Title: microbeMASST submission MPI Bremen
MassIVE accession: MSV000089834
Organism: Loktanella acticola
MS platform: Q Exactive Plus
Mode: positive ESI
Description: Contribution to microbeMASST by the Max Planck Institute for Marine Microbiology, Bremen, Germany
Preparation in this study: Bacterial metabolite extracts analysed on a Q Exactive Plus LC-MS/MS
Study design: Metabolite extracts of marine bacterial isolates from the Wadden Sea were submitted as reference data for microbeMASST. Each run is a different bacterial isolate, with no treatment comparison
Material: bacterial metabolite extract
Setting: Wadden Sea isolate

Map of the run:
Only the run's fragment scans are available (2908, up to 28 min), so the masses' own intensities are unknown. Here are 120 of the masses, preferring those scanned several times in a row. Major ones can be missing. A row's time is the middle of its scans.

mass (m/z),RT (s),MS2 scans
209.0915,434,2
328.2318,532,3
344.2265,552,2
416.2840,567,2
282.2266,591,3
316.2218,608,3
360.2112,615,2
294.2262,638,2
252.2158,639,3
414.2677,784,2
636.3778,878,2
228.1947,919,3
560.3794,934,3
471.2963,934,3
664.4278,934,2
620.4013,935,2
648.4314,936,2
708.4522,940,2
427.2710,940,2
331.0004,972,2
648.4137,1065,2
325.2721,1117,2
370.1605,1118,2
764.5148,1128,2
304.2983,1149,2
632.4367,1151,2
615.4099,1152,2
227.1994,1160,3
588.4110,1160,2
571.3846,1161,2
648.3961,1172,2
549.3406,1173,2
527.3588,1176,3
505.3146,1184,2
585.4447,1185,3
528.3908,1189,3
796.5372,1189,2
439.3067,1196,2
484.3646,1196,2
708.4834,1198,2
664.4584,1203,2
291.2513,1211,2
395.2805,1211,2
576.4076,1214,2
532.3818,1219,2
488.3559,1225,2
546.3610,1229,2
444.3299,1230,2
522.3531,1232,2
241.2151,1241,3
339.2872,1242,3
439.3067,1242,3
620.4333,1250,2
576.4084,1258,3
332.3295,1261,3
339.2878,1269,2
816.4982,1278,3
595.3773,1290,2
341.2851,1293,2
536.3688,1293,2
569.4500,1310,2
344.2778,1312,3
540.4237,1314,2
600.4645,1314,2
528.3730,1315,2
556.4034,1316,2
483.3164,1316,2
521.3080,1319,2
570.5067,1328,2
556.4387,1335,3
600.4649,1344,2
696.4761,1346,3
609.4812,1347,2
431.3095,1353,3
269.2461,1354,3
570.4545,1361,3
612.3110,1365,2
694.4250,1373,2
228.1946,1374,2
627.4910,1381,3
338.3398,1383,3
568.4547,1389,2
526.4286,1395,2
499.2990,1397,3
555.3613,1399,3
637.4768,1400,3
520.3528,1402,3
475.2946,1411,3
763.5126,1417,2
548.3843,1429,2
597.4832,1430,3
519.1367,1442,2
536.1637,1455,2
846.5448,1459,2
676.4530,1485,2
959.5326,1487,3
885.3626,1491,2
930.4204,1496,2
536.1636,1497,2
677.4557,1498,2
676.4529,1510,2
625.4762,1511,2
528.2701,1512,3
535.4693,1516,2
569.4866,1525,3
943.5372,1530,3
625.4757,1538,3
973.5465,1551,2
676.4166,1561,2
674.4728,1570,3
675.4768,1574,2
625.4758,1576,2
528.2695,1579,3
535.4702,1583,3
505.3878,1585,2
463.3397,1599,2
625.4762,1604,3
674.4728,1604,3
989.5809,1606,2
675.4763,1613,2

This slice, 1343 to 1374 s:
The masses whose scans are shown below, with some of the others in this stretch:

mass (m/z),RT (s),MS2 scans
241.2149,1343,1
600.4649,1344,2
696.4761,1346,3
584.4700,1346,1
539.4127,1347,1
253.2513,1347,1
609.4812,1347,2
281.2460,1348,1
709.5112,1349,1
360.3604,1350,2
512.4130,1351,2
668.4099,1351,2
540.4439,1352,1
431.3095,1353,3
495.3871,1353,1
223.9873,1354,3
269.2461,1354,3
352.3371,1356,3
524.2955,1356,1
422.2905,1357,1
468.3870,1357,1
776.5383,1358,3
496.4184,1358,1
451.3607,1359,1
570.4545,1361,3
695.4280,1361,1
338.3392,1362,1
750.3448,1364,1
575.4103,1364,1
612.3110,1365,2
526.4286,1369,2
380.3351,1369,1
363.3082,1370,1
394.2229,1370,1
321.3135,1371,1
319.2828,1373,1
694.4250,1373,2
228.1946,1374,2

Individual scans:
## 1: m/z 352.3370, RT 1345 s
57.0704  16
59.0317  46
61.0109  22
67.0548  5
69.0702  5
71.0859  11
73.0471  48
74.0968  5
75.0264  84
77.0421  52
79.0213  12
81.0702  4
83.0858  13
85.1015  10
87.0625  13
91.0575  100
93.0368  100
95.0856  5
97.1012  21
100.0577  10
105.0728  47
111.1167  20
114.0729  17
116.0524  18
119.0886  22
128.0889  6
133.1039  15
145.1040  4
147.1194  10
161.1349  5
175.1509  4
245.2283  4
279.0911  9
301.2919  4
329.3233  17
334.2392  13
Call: Low-mass fragments fit 111.1167 C8H15+, 97.1012 C7H13+, 95.0856 C7H11+, 85.1015 C6H13+, 83.0858 C6H11+, 74.0968 C4H12N+, 71.0859 C5H11+, 69.0702 C5H9+, 57.0704 C4H9+.

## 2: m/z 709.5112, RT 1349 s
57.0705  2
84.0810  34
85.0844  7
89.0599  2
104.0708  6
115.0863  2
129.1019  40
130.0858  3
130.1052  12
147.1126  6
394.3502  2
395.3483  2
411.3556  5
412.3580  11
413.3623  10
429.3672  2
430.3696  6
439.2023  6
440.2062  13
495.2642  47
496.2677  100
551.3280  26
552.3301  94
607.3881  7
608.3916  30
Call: Low-mass fragments fit 147.1126 C6H15N2O2+, 129.1019 C6H13N2O+, 104.0708 C4H10NO2+, 84.0810 C5H10N+.

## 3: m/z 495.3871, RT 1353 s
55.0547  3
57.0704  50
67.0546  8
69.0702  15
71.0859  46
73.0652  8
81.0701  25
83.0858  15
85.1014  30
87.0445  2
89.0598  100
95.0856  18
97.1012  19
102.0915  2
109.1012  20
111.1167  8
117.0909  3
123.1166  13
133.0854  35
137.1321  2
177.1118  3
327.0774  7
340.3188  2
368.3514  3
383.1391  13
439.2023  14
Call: Ion C26H55O8+, likely [M+H]+ of C26H54O8; structure open. Class: Organooxygen compounds.
Annotated peaks: 57.0704 C4H9+; 67.0546 C5H7+; 69.0702 C5H9+; 71.0859 C5H11+; 73.0652 C4H9O+; 81.0701 C6H9+; 83.0858 C6H11+; 85.1014 C6H13+; 89.0598 C4H9O2+; 95.0856 C7H11+; 97.1012 C7H13+; 109.1012 C8H13+; 111.1167 C8H15+; 123.1166 C9H15+; 133.0854 C6H13O3+
Ranked candidates for C26H54O8 [M+H]+: Dodecylheptaglycol, CCCCCCCCCCCCOCCOCCOCCOCCOCCOCCOCCO (0.50); other (0.50)

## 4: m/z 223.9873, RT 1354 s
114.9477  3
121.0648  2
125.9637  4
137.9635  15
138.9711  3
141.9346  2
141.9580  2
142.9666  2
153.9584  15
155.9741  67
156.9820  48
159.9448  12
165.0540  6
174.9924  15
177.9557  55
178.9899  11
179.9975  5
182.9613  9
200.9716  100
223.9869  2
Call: Reads as inorganic or metal-containing ion.

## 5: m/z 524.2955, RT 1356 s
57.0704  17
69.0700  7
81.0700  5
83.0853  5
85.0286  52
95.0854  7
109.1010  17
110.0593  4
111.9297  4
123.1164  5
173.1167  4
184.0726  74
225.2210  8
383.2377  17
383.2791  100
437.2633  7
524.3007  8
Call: The ion is C24H47NO9P+.
Annotated peaks: 57.0704 C4H9+; 69.0700 C5H9+; 81.0700 C6H9+; 83.0853 C6H11+; 85.0286 C4H5O2+; 95.0854 C7H11+; 109.1010 C8H13+; 110.0593 C6H8NO+; 123.1164 C9H15+; 173.1167 C9H17O3+; 184.0726 C5H15NO4P+; 225.2210 C15H29O+; 383.2791 C22H39O5+; 524.3007 C24H47NO9P+ (precursor)

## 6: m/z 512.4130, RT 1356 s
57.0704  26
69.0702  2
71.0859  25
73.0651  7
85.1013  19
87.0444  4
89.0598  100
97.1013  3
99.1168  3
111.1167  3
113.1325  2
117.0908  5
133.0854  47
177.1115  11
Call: Appears at about the same time as scan 3, and the two masses fit one molecule, C26H54O8, as [M+H]+ there and [M+NH4]+ here. [M+NH4]+ of C26H54O8; a weak lead is Dodecylheptaglycol, CCCCCCCCCCCCOCCOCCOCCOCCOCCOCCOCCO or something close to it. Class: Organooxygen compounds.
Annotated peaks: 57.0704 C4H9+; 71.0859 C5H11+; 73.0651 C4H9O+; 85.1013 C6H13+; 89.0598 C4H9O2+; 117.0908 C6H13O2+; 133.0854 C6H13O3+; 177.1115 C8H17O4+

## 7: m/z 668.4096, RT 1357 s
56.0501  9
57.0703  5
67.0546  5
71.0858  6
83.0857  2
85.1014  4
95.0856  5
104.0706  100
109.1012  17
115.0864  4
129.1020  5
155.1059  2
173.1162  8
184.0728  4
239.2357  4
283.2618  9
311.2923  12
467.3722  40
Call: Low-mass fragments fit 129.1020 C6H13N2O+, 109.1012 C8H13+, 104.0706 C4H10NO2+, 71.0858 C5H11+, 57.0703 C4H9+.

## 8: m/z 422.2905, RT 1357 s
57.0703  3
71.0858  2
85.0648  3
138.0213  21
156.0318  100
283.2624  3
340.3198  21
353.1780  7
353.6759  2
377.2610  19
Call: Ion formula probably C21H44NO5S+.
Annotated peaks: 138.0213 C3H8NO3S+; 156.0318 C3H10NO4S+; 340.3198 C21H42NO2+ (loss of H2O3S)

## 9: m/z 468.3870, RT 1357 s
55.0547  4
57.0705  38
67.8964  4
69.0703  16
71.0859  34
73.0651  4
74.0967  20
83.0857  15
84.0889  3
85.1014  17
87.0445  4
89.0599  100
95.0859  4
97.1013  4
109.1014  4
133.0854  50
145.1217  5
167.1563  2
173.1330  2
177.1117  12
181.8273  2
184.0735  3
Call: The ion is C24H54NO7+.
Annotated peaks: 55.0547 C4H7+; 57.0705 C4H9+; 69.0703 C5H9+; 71.0859 C5H11+; 83.0857 C6H11+; 85.1014 C6H13+; 97.1013 C7H13+; 145.1217 C8H17O2+

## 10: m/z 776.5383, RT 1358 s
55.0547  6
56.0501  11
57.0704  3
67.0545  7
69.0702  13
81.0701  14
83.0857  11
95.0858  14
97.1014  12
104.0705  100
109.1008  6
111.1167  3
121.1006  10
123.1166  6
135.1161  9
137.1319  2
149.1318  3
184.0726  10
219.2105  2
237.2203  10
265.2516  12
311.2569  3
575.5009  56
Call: Low-mass fragments fit 135.1161 C10H15+, 123.1166 C9H15+, 121.1006 C9H13+, 109.1008 C8H13+, 104.0705 C4H10NO2+, 97.1014 C7H13+, 95.0858 C7H11+, 83.0857 C6H11+, 81.0701 C6H9+, 69.0702 C5H9+, 67.0545 C5H7+, 55.0547 C4H7+.

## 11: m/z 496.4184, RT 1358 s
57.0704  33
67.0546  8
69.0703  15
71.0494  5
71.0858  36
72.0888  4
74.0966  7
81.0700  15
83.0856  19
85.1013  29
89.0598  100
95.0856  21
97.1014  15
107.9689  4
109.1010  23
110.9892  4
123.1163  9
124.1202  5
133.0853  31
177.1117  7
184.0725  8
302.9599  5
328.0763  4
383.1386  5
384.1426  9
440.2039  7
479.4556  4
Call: [M+NH4]+ of C26H54O7; a weak lead is 3,6,9,12,15,18-Hexaoxadotriacontan-1-ol, CCCCCCCCCCCCCCOCCOCCOCCOCCOCCOCCO or something close to it. Class: Organooxygen compounds.
Annotated peaks: 57.0704 C4H9+; 67.0546 C5H7+; 69.0703 C5H9+; 71.0494 C4H7O+; 71.0858 C5H11+; 81.0700 C6H9+; 83.0856 C6H11+; 85.1013 C6H13+; 95.0856 C7H11+; 97.1014 C7H13+; 109.1010 C8H13+; 123.1163 C9H15+
Ranked candidates for C26H54O7 [M+NH4]+: 3,6,9,12,15,18-Hexaoxadotriacontan-1-ol, CCCCCCCCCCCCCCOCCOCCOCCOCCOCCOCCO (0.36); other (0.64)

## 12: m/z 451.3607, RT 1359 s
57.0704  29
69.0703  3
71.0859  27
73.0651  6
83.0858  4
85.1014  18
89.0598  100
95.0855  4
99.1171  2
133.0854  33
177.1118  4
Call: [M+H]+ of C24H50O7; a weak lead is Hexaethylene glycol monododecyl ether, CCCCCCCCCCCCOCCOCCOCCOCCOCCOCCO or something close to it. Class: Organooxygen compounds.
Annotated peaks: 57.0704 C4H9+; 71.0859 C5H11+; 73.0651 C4H9O+; 83.0858 C6H11+; 85.1014 C6H13+; 95.0855 C7H11+

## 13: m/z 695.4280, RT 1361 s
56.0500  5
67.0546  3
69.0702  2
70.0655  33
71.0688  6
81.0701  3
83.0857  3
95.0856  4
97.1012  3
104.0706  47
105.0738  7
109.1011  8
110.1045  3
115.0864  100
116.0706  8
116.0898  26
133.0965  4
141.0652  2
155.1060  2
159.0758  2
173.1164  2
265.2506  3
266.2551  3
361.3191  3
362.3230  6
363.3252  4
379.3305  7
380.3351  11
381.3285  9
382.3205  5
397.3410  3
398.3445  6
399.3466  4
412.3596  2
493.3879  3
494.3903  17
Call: Low-mass fragments fit 116.0706 C5H10NO2+, 115.0864 C5H11N2O+, 109.1011 C8H13+, 104.0706 C4H10NO2+, 70.0655 C4H8N+.

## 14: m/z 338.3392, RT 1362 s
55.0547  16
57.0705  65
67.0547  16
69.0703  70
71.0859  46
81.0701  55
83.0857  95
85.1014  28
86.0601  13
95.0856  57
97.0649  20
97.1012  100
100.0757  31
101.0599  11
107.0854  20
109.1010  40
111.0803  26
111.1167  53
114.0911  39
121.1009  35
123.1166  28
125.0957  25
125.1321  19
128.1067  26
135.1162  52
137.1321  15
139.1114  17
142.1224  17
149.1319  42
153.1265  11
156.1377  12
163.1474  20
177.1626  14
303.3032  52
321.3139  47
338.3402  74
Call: Ion C22H44NO+, likely [M+H]+ of C22H43NO; structure open.
Annotated peaks: 55.0547 C4H7+; 57.0705 C4H9+; 67.0547 C5H7+; 69.0703 C5H9+; 71.0859 C5H11+; 81.0701 C6H9+; 83.0857 C6H11+; 85.1014 C6H13+; 86.0601 C4H8NO+; 95.0856 C7H11+; 97.0649 C6H9O+; 97.1012 C7H13+; 100.0757 C5H10NO+; 107.0854 C8H11+; 109.1010 C8H13+; 111.0803 C7H11O+; 111.1167 C8H15+; 114.0911 C6H12NO+; 121.1009 C9H13+; 123.1166 C9H15+; 125.0957 C8H13O+; 125.1321 C9H17+; 128.1067 C7H14NO+; 135.1162 C10H15+; 137.1321 C10H17+; 139.1114 C9H15O+; 142.1224 C8H16NO+; 149.1319 C11H17+; 153.1265 C10H17O+; 156.1377 C9H18NO+; 163.1474 C12H19+; 177.1626 C13H21+; 303.3032 C22H39+ (loss of H2O + NH3); 321.3139 C22H41O+ (loss of NH3); 338.3402 C22H44NO+ (precursor)

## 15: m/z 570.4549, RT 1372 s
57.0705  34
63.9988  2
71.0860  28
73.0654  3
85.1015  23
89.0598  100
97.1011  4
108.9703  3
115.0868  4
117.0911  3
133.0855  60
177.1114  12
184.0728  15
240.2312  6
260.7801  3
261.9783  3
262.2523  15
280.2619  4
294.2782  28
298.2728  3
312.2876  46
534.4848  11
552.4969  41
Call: Ion formula probably C29H64NO9+.
Annotated peaks: 57.0705 C4H9+; 71.0860 C5H11+; 85.1015 C6H13+; 89.0598 C4H9O2+; 97.1011 C7H13+; 133.0855 C6H13O3+; 177.1114 C8H17O4+; 240.2312 C15H30NO+; 262.2523 C18H32N+; 294.2782 C19H36NO+

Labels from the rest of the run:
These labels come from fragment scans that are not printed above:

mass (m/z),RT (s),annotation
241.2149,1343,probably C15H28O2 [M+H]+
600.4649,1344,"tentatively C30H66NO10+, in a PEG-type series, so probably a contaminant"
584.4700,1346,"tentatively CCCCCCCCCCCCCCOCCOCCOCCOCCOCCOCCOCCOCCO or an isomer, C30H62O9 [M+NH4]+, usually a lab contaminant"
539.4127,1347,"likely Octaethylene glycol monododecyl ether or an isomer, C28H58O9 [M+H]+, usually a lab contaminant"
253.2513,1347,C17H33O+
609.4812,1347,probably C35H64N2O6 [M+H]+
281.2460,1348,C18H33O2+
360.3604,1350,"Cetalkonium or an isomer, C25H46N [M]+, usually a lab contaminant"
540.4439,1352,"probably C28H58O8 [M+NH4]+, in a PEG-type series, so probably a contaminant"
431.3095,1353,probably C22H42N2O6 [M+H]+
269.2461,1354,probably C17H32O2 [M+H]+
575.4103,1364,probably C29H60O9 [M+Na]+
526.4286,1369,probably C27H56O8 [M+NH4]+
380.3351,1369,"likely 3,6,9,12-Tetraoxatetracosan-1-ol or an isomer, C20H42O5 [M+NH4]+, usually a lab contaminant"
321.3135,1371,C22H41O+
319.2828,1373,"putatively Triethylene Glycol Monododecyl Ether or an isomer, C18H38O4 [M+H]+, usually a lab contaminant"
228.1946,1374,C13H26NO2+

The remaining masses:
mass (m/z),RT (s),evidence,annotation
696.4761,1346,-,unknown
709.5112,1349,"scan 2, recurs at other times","unknown (perhaps background, or a peak's tail)"
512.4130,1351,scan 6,"tentatively Dodecylheptaglycol or an isomer, C26H54O8 [M+NH4]+, usually a lab contaminant"
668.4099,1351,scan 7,unknown
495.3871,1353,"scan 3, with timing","probably [M+H]+ of the molecule that gives 512.4130 (tentatively Dodecylheptaglycol or an isomer), usually a lab contaminant"
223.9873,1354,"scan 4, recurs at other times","probably an inorganic or metal-containing ion (perhaps background, or a peak's tail)"
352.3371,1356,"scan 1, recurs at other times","unknown (perhaps background, or a peak's tail)"
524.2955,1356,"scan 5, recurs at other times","C24H47NO9P+ (perhaps background, or a peak's tail)"
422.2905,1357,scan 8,tentatively C21H44NO5S+
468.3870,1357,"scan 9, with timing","probably [M+NH4]+ of the molecule that gives 451.3607 (tentatively Hexaethylene glycol monododecyl ether or an isomer), usually a lab contaminant"
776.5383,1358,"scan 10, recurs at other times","unknown (perhaps background, or a peak's tail)"
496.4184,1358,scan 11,"tentatively 3,6,9,12,15,18-Hexaoxadotriacontan-1-ol or an isomer, C26H54O7 [M+NH4]+, usually a lab contaminant"
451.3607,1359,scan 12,"tentatively Hexaethylene glycol monododecyl ether or an isomer, C24H50O7 [M+H]+, usually a lab contaminant"
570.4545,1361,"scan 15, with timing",probably [M+NH4]+ of the molecule that gives 575.4103 (C29H60O9)
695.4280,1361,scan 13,unknown
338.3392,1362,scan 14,probably C22H43NO [M+H]+
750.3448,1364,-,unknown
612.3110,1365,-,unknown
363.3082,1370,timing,"probably [M+H]+ of the molecule that gives 380.3351 (likely 3,6,9,12-Tetraoxatetracosan-1-ol or an isomer), usually a lab contaminant"
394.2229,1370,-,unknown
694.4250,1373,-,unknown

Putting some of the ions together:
- At 1351 s, 2 masses probably come from one molecule, tentatively Dodecylheptaglycol or an isomer (C26H54O8), usually a lab contaminant: 512.4130 [M+NH4]+ and 495.3871 [M+H]+.
- At 1359 s, 2 masses probably come from one molecule, tentatively Hexaethylene glycol monododecyl ether or an isomer (C24H50O7), usually a lab contaminant: 451.3607 [M+H]+ and 468.3870 [M+NH4]+.
- At 1364 s, 2 masses probably come from one molecule, C29H60O9: 575.4103 [M+Na]+ and 570.4545 [M+NH4]+.
- At 1369 s, 2 masses probably come from one molecule, likely 3,6,9,12-Tetraoxatetracosan-1-ol or an isomer (C20H42O5), usually a lab contaminant: 380.3351 [M+NH4]+ and 363.3082 [M+H]+.